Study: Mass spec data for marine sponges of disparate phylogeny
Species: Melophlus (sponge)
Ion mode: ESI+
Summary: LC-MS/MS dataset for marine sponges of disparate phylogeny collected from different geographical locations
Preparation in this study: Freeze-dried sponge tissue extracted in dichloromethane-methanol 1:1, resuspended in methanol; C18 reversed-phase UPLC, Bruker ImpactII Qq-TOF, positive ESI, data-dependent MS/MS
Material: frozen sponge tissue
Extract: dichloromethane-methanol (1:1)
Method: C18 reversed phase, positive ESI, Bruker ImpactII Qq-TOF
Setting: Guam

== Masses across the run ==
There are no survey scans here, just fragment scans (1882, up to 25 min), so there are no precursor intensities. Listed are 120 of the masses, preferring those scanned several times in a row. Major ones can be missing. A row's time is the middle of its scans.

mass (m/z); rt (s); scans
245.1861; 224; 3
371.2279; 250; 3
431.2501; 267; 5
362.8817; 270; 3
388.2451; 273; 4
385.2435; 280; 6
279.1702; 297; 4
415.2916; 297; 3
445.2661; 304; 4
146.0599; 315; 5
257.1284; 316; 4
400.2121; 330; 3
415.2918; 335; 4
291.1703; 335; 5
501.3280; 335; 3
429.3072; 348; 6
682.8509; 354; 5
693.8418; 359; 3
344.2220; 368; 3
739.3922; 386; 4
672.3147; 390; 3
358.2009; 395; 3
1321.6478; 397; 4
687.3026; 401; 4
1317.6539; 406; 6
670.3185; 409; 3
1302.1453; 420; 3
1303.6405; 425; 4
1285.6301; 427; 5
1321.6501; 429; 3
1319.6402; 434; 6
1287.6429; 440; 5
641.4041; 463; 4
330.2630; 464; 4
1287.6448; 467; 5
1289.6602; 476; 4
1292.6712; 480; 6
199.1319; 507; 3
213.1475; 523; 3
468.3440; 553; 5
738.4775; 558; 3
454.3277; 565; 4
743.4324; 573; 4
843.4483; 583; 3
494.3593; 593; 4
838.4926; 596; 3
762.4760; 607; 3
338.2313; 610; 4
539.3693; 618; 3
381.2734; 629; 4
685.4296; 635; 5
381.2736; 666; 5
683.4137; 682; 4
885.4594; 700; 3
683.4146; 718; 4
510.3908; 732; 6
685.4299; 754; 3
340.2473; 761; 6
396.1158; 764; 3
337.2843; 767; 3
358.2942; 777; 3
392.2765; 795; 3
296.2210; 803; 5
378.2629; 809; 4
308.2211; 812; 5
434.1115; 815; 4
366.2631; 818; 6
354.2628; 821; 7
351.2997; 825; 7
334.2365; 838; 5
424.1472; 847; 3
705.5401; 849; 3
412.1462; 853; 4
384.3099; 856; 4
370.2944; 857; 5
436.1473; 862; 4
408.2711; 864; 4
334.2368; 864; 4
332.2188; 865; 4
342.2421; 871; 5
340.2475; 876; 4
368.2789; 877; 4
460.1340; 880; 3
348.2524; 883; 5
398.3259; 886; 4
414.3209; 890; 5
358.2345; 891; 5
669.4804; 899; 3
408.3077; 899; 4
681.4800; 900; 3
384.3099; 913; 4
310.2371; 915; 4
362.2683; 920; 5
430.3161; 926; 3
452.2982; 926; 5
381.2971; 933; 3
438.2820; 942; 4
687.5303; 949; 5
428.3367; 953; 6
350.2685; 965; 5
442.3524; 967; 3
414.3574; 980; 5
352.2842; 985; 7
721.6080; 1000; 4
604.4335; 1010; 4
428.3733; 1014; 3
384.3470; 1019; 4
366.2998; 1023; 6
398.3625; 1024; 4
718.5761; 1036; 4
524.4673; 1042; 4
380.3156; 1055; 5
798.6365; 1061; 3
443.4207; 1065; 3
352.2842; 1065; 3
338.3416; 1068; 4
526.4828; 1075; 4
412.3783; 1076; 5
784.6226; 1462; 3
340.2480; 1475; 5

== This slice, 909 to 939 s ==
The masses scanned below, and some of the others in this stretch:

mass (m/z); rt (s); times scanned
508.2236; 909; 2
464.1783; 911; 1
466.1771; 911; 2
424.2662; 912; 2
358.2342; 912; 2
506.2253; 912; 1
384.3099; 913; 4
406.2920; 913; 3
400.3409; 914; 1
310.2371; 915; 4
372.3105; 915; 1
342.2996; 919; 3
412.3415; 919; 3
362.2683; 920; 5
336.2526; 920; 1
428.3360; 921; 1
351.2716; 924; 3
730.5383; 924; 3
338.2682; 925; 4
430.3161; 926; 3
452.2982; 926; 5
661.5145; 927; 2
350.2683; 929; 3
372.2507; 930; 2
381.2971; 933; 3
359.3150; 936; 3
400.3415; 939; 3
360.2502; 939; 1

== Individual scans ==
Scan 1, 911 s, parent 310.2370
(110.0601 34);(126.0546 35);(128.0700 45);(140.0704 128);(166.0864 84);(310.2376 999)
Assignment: Tentatively CCCCCCCCCCCC(=O)c1c(O)c(C)n(C)c1O or a related isomer (C18H31NO3, [M+H]+).
Ranked candidates for C18H31NO3 [M+H]+:
  CCCCCCCCCCCC(=O)c1c(O)c(C)n(C)c1O (0.43)
  2-dodecanimidoyl-3,4-dihydroxycyclohex-2-en-1-one, CCCCCCCCCCCC(=N)C1=C(O)C(O)CCC1=O (0.03)
  not listed (0.54)
Peaks:
  m/z 310.2376 precursor
  m/z 166.0864 C9H12NO2+ loss of C9H20O
  m/z 140.0704 C7H10NO2+ loss of C11H22O
  m/z 128.0700 C6H10NO2+ loss of C12H22O
  m/z 126.0546 C6H8NO2+ loss of C12H24O
  m/z 110.0601 C6H8NO+

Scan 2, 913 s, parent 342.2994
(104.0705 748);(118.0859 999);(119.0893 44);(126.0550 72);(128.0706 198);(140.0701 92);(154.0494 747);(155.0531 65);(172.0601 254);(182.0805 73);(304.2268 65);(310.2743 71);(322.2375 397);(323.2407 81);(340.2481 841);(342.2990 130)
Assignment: Ion C20H40NO3+, likely [M+H]+ of C20H39NO3; structure open.

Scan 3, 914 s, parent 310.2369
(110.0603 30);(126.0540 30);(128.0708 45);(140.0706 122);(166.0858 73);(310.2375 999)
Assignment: Tentatively CCCCCCCCCCCC(=O)c1c(O)c(C)n(C)c1O or a related isomer (C18H31NO3, [M+H]+).
Ranked candidates for C18H31NO3 [M+H]+:
  CCCCCCCCCCCC(=O)c1c(O)c(C)n(C)c1O (0.43)
  2-dodecanimidoyl-3,4-dihydroxycyclohex-2-en-1-one, CCCCCCCCCCCC(=N)C1=C(O)C(O)CCC1=O (0.03)
  not listed (0.54)
Peaks:
  m/z 310.2375 precursor
  m/z 166.0858 C9H12NO2+ loss of C9H20O
  m/z 140.0706 C7H10NO2+ loss of C11H22O
  m/z 128.0708 C6H10NO2+ loss of C12H22O
  m/z 126.0540 C6H8NO2+ loss of C12H24O
  m/z 110.0603 C6H8NO+

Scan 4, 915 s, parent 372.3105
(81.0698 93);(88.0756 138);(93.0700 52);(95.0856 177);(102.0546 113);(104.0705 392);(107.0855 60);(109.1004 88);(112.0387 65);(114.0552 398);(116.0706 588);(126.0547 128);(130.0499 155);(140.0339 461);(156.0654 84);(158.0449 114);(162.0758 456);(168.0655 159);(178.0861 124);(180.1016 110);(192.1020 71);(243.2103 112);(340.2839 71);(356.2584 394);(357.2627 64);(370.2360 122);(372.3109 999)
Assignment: Best ion formula, uncertain: C21H42NO4+. This spectrum alone may not be enough to confirm it.
Peaks:
  m/z 372.3109 precursor
  m/z 340.2839 C20H38NO3+ loss of CH4O
  m/z 243.2103 C18H27+
  m/z 180.1016 C10H14NO2+
  m/z 162.0758 C6H12NO4+
  m/z 156.0654 C7H10NO3+
  m/z 130.0499 C5H8NO3+
  m/z 126.0547 C6H8NO2+
  m/z 116.0706 C5H10NO2+
  m/z 114.0552 C5H8NO2+
  m/z 112.0387 C5H6NO2+
  m/z 109.1004 C8H13+
  m/z 107.0855 C8H11+
  m/z 104.0705 C4H10NO2+
  m/z 102.0546 C4H8NO2+
  m/z 95.0856 C7H11+
  m/z 93.0700 C7H9+
  m/z 88.0756 C4H10NO+
  m/z 81.0698 C6H9+

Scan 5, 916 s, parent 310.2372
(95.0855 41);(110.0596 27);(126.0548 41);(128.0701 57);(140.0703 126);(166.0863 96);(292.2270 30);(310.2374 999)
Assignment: Tentatively CCCCCCCCCCCC(=O)c1c(O)c(C)n(C)c1O or a related isomer (C18H31NO3, [M+H]+).
Ranked candidates for C18H31NO3 [M+H]+:
  CCCCCCCCCCCC(=O)c1c(O)c(C)n(C)c1O (0.42)
  2-dodecanimidoyl-3,4-dihydroxycyclohex-2-en-1-one, CCCCCCCCCCCC(=N)C1=C(O)C(O)CCC1=O (0.03)
  not listed (0.55)
Peaks:
  m/z 310.2374 precursor
  m/z 292.2270 C18H30NO2+ loss of H2O
  m/z 166.0863 C9H12NO2+ loss of C9H20O
  m/z 140.0703 C7H10NO2+ loss of C11H22O
  m/z 128.0701 C6H10NO2+ loss of C12H22O
  m/z 126.0548 C6H8NO2+ loss of C12H24O
  m/z 110.0596 C6H8NO+
  m/z 95.0855 C7H11+

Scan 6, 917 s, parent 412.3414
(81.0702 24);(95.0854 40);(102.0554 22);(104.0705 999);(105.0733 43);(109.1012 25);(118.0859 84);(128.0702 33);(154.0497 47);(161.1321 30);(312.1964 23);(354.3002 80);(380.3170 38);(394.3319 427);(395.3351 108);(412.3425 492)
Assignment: Composition C24H46NO4+; not identified further.
Peaks:
  m/z 412.3425 precursor
  m/z 394.3319 C24H44NO3+ loss of H2O
  m/z 354.3002 C21H40NO3+ loss of C3H6O
  m/z 154.0497 C7H8NO3+
  m/z 118.0859 C5H12NO2+
  m/z 104.0705 C4H10NO2+
  m/z 95.0854 C7H11+

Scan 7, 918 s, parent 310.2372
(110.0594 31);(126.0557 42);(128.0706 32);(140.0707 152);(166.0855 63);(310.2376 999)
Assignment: Tentatively CCCCCCCCCCCC(=O)c1c(O)c(C)n(C)c1O or a related isomer (C18H31NO3, [M+H]+).
Ranked candidates for C18H31NO3 [M+H]+:
  CCCCCCCCCCCC(=O)c1c(O)c(C)n(C)c1O (0.42)
  2-dodecanimidoyl-3,4-dihydroxycyclohex-2-en-1-one, CCCCCCCCCCCC(=N)C1=C(O)C(O)CCC1=O (0.03)
  not listed (0.55)
Peaks:
  m/z 310.2376 precursor
  m/z 166.0855 C9H12NO2+ loss of C9H20O
  m/z 140.0707 C7H10NO2+ loss of C11H22O
  m/z 128.0706 C6H10NO2+ loss of C12H22O
  m/z 126.0557 C6H8NO2+ loss of C12H24O
  m/z 110.0594 C6H8NO+

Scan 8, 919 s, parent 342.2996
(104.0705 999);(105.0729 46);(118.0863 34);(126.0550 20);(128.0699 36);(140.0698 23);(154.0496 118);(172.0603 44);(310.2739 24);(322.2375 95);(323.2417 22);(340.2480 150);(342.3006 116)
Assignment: Ion C20H40NO3+, likely [M+H]+ of C20H39NO3; structure open. Class: Carboxylic acids and derivatives.
Peaks:
  m/z 342.3006 precursor
  m/z 104.0705 C4H10NO2+

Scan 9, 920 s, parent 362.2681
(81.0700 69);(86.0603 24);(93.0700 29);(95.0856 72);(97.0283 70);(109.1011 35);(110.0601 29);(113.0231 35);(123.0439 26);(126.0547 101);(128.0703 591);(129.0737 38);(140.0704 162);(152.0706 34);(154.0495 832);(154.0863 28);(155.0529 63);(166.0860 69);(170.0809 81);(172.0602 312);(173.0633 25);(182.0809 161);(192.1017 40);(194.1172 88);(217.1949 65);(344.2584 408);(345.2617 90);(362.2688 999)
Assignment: Composition C22H36NO3+; not identified further.
Peaks:
  m/z 362.2688 precursor
  m/z 344.2584 C22H34NO2+ loss of H2O
  m/z 217.1949 C16H25+ loss of C6H11NO3
  m/z 194.1172 C11H16NO2+ loss of C11H20O
  m/z 192.1017 C11H14NO2+ loss of C11H22O
  m/z 182.0809 C9H12NO3+ loss of C13H24
  m/z 170.0809 C8H12NO3+ loss of C14H24
  m/z 166.0860 C9H12NO2+ loss of C13H24O
  m/z 154.0495 C7H8NO3+
  m/z 152.0706 C8H10NO2+
  m/z 140.0704 C7H10NO2+
  m/z 128.0703 C6H10NO2+
  m/z 126.0547 C6H8NO2+
  m/z 113.0231 C5H5O3+
  m/z 109.1011 C8H13+
  m/z 97.0283 C5H5O2+
  m/z 95.0856 C7H11+
  m/z 81.0700 C6H9+

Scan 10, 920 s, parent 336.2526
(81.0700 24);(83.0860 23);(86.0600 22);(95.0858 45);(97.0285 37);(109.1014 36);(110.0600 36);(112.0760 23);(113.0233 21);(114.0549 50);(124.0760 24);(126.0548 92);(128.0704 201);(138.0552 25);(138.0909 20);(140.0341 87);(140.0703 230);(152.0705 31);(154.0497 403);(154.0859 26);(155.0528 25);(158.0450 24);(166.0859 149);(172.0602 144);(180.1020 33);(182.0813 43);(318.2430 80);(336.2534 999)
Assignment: Ion C20H34NO3+, likely [M+H]+ of C20H33NO3; structure open.
Peaks:
  m/z 336.2534 precursor
  m/z 318.2430 C20H32NO2+ loss of H2O
  m/z 182.0813 C9H12NO3+ loss of C11H22
  m/z 180.1020 C10H14NO2+ loss of C10H20O
  m/z 166.0859 C9H12NO2+ loss of C11H22O
  m/z 154.0859 C8H12NO2+ loss of C12H22O
  m/z 154.0497 C7H8NO3+ loss of C13H26
  m/z 152.0705 C8H10NO2+ loss of C12H24O
  m/z 140.0703 C7H10NO2+ loss of C13H24O
  m/z 140.0341 C6H6NO3+ loss of C14H28
  m/z 138.0909 C8H12NO+ loss of C12H22O2
  m/z 138.0552 C7H8NO2+ loss of C13H26O
  m/z 128.0704 C6H10NO2+
  m/z 126.0548 C6H8NO2+
  m/z 124.0760 C7H10NO+
  m/z 114.0549 C5H8NO2+
  m/z 113.0233 C5H5O3+
  m/z 112.0760 C6H10NO+
  m/z 110.0600 C6H8NO+
  m/z 109.1014 C8H13+
  m/z 97.0285 C5H5O2+
  m/z 95.0858 C7H11+
  m/z 86.0600 C4H8NO+
  m/z 83.0860 C6H11+
  m/z 81.0700 C6H9+

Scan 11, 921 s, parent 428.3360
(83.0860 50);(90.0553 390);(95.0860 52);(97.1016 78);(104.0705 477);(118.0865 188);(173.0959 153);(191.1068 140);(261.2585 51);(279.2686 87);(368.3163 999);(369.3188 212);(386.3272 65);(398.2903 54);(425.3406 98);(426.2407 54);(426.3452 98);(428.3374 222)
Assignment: Composition C24H46NO5+; not identified further.
Peaks:
  m/z 428.3374 precursor
  m/z 398.2903 C22H40NO5+ loss of C2H6
  m/z 386.3272 C22H44NO4+ loss of C2H2O
  m/z 368.3163 C22H42NO3+ loss of C2H4O2
  m/z 279.2686 C19H35O+ loss of C5H11NO4
  m/z 261.2585 C19H33+ loss of C5H13NO5
  m/z 191.1068 C12H15O2+
  m/z 173.0959 C12H13O+
  m/z 118.0865 C5H12NO2+
  m/z 104.0705 C4H10NO2+
  m/z 97.1016 C7H13+
  m/z 95.0860 C7H11+
  m/z 90.0553 C3H8NO2+
  m/z 83.0860 C6H11+

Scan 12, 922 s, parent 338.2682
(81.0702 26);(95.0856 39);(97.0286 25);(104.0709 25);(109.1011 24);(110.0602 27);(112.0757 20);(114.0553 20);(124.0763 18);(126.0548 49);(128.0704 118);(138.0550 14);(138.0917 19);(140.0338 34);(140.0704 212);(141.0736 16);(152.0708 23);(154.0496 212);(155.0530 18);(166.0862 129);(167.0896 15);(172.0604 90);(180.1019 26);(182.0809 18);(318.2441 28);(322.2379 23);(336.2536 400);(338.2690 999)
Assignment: Composition C20H36NO3+; not identified further.
Peaks:
  m/z 338.2690 precursor
  m/z 322.2379 C19H32NO3+ loss of CH4
  m/z 182.0809 C9H12NO3+ loss of C11H24
  m/z 180.1019 C10H14NO2+ loss of C10H22O
  m/z 166.0862 C9H12NO2+ loss of C11H24O
  m/z 154.0496 C7H8NO3+ loss of C13H28
  m/z 152.0708 C8H10NO2+ loss of C12H26O
  m/z 140.0704 C7H10NO2+ loss of C13H26O
  m/z 140.0338 C6H6NO3+ loss of C14H30
  m/z 138.0917 C8H12NO+
  m/z 128.0704 C6H10NO2+
  m/z 126.0548 C6H8NO2+
  m/z 124.0763 C7H10NO+
  m/z 114.0553 C5H8NO2+
  m/z 112.0757 C6H10NO+
  m/z 110.0602 C6H8NO+
  m/z 109.1011 C8H13+
  m/z 104.0709 C4H10NO2+
  m/z 97.0286 C5H5O2+
  m/z 95.0856 C7H11+
  m/z 81.0702 C6H9+

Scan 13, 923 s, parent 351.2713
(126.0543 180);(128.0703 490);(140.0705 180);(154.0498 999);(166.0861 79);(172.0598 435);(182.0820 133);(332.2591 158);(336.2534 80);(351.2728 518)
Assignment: Composition C21H36NO3+; not identified further. What was isolated is the M+1 isotope of that ion.

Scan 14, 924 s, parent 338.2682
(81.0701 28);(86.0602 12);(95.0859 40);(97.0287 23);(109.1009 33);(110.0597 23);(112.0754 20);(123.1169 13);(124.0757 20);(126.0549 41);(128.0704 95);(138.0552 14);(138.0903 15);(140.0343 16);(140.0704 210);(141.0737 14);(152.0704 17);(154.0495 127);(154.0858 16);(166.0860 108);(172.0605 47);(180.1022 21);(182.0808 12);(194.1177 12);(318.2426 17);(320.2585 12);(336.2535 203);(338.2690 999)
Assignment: [M+H]+ of C20H35NO3; probably CCCCCCCCCCCCCC(=O)c1c(O)c(C)n(C)c1O or a near isomer.
Ranked candidates for C20H35NO3 [M+H]+:
  CCCCCCCCCCCCCC(=O)c1c(O)c(C)n(C)c1O (0.50)
  3-(1-hydroxypentadecylidene)-1-methylpyrrolidine-2,4-dione, CCCCCCCCCCCCCCC(O)=C1C(=O)CN(C)C1=O (0.06)
  not listed (0.44)
Peaks:
  m/z 338.2690 precursor
  m/z 320.2585 C20H34NO2+ loss of H2O
  m/z 194.1177 C11H16NO2+ loss of C9H20O
  m/z 182.0808 C9H12NO3+ loss of C11H24
  m/z 180.1022 C10H14NO2+ loss of C10H22O
  m/z 166.0860 C9H12NO2+ loss of C11H24O
  m/z 154.0858 C8H12NO2+ loss of C12H24O
  m/z 154.0495 C7H8NO3+ loss of C13H28
  m/z 152.0704 C8H10NO2+ loss of C12H26O
  m/z 140.0704 C7H10NO2+ loss of C13H26O
  m/z 140.0343 C6H6NO3+ loss of C14H30
  m/z 138.0903 C8H12NO+
  m/z 138.0552 C7H8NO2+
  m/z 128.0704 C6H10NO2+
  m/z 126.0549 C6H8NO2+
  m/z 124.0757 C7H10NO+
  m/z 123.1169 C9H15+
  m/z 112.0754 C6H10NO+
  m/z 110.0597 C6H8NO+
  m/z 109.1009 C8H13+
  m/z 97.0287 C5H5O2+
  m/z 95.0859 C7H11+
  m/z 86.0602 C4H8NO+
  m/z 81.0701 C6H9+

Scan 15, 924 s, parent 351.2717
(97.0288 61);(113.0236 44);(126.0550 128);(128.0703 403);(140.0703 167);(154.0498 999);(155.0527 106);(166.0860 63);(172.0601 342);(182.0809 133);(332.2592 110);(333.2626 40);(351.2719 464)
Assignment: Composition C21H36NO3+; not identified further. What was isolated is the M+1 isotope of that ion.

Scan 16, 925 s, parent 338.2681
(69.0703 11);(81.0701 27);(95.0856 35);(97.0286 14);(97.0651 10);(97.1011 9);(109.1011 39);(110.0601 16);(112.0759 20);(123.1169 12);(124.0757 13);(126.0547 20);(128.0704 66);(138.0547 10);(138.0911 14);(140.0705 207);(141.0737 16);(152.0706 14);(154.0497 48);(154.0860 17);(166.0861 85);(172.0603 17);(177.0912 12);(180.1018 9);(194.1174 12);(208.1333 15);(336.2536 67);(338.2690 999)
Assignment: Composition C20H36NO3+; not identified further.
Peaks:
  m/z 338.2690 precursor
  m/z 208.1333 C12H18NO2+ loss of C8H18O
  m/z 194.1174 C11H16NO2+ loss of C9H20O
  m/z 180.1018 C10H14NO2+ loss of C10H22O
  m/z 177.0912 C11H13O2+
  m/z 166.0861 C9H12NO2+ loss of C11H24O
  m/z 154.0860 C8H12NO2+ loss of C12H24O
  m/z 154.0497 C7H8NO3+ loss of C13H28
  m/z 152.0706 C8H10NO2+ loss of C12H26O
  m/z 140.0705 C7H10NO2+ loss of C13H26O
  m/z 138.0911 C8H12NO+
  m/z 138.0547 C7H8NO2+
  m/z 128.0704 C6H10NO2+
  m/z 126.0547 C6H8NO2+
  m/z 124.0757 C7H10NO+
  m/z 123.1169 C9H15+
  m/z 112.0759 C6H10NO+
  m/z 110.0601 C6H8NO+
  m/z 109.1011 C8H13+
  m/z 97.1011 C7H13+
  m/z 97.0651 C6H9O+
  m/z 97.0286 C5H5O2+
  m/z 95.0856 C7H11+
  m/z 81.0701 C6H9+
  m/z 69.0703 C5H9+

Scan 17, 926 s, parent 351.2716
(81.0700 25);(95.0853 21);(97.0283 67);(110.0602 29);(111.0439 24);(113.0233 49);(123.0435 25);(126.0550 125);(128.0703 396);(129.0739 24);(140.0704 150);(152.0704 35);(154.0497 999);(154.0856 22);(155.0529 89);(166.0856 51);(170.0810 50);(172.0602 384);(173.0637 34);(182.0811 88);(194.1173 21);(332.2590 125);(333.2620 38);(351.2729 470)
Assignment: Composition C21H36NO3+; not identified further. What was isolated is the M+1 isotope of that ion.

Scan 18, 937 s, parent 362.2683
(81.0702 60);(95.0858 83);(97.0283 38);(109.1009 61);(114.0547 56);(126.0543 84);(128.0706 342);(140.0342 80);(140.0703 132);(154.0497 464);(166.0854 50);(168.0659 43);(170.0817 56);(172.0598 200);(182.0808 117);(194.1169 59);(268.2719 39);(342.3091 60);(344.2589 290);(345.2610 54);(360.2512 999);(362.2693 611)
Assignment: Composition C22H36NO3+; not identified further.
Peaks:
  m/z 362.2693 precursor
  m/z 344.2589 C22H34NO2+ loss of H2O
  m/z 194.1169 C11H16NO2+ loss of C11H20O
  m/z 182.0808 C9H12NO3+ loss of C13H24
  m/z 170.0817 C8H12NO3+ loss of C14H24
  m/z 168.0659 C8H10NO3+ loss of C14H26
  m/z 166.0854 C9H12NO2+ loss of C13H24O
  m/z 154.0497 C7H8NO3+
  m/z 140.0703 C7H10NO2+
  m/z 140.0342 C6H6NO3+
  m/z 128.0706 C6H10NO2+
  m/z 126.0543 C6H8NO2+
  m/z 114.0547 C5H8NO2+
  m/z 109.1009 C8H13+
  m/z 95.0858 C7H11+
  m/z 81.0702 C6H9+

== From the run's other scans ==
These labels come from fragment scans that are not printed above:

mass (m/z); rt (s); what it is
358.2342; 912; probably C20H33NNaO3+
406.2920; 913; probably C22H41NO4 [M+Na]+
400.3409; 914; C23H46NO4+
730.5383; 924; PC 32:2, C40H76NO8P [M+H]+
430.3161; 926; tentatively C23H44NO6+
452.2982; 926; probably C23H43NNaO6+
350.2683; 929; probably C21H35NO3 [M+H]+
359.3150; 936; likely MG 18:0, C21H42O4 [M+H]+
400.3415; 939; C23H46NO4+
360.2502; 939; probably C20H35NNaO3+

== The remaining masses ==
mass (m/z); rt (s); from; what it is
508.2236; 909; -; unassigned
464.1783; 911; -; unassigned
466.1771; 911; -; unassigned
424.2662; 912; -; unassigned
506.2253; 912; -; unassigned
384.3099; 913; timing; probably [M+H]+ of the molecule that gives 406.2920 (C22H41NO4)
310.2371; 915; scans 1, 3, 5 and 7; tentatively CCCCCCCCCCCC(=O)c1c(O)c(C)n(C)c1O or an isomer, C18H31NO3 [M+H]+
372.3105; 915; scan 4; tentatively C21H42NO4+
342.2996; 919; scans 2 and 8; probably C20H39NO3 [M+H]+
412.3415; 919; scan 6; C24H46NO4+
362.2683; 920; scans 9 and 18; C22H36NO3+
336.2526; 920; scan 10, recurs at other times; probably C20H33NO3 [M+H]+ (perhaps background, or a peak's tail)
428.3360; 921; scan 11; C24H46NO5+
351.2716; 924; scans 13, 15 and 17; perhaps an isotope peak of C21H36NO3+
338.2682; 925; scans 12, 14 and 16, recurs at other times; likely CCCCCCCCCCCCCC(=O)c1c(O)c(C)n(C)c1O or an isomer, C20H35NO3 [M+H]+ (perhaps background, or a peak's tail)
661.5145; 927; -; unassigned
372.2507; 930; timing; probably [M+Na]+ of the molecule that gives 350.2683 (C21H35NO3)
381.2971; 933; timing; probably [M+Na]+ of the molecule that gives 359.3150 (likely MG 18:0)

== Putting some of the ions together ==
- At 913 s, 2 masses probably come from one molecule, C22H41NO4: 406.2920 [M+Na]+ and 384.3099 [M+H]+.
- At 929 s, 2 masses probably come from one molecule, C21H35NO3: 350.2683 [M+H]+ and 372.2507 [M+Na]+.
- At 936 s, 2 masses probably come from one molecule, likely MG 18:0 (C21H42O4): 359.3150 [M+H]+ and 381.2971 [M+Na]+.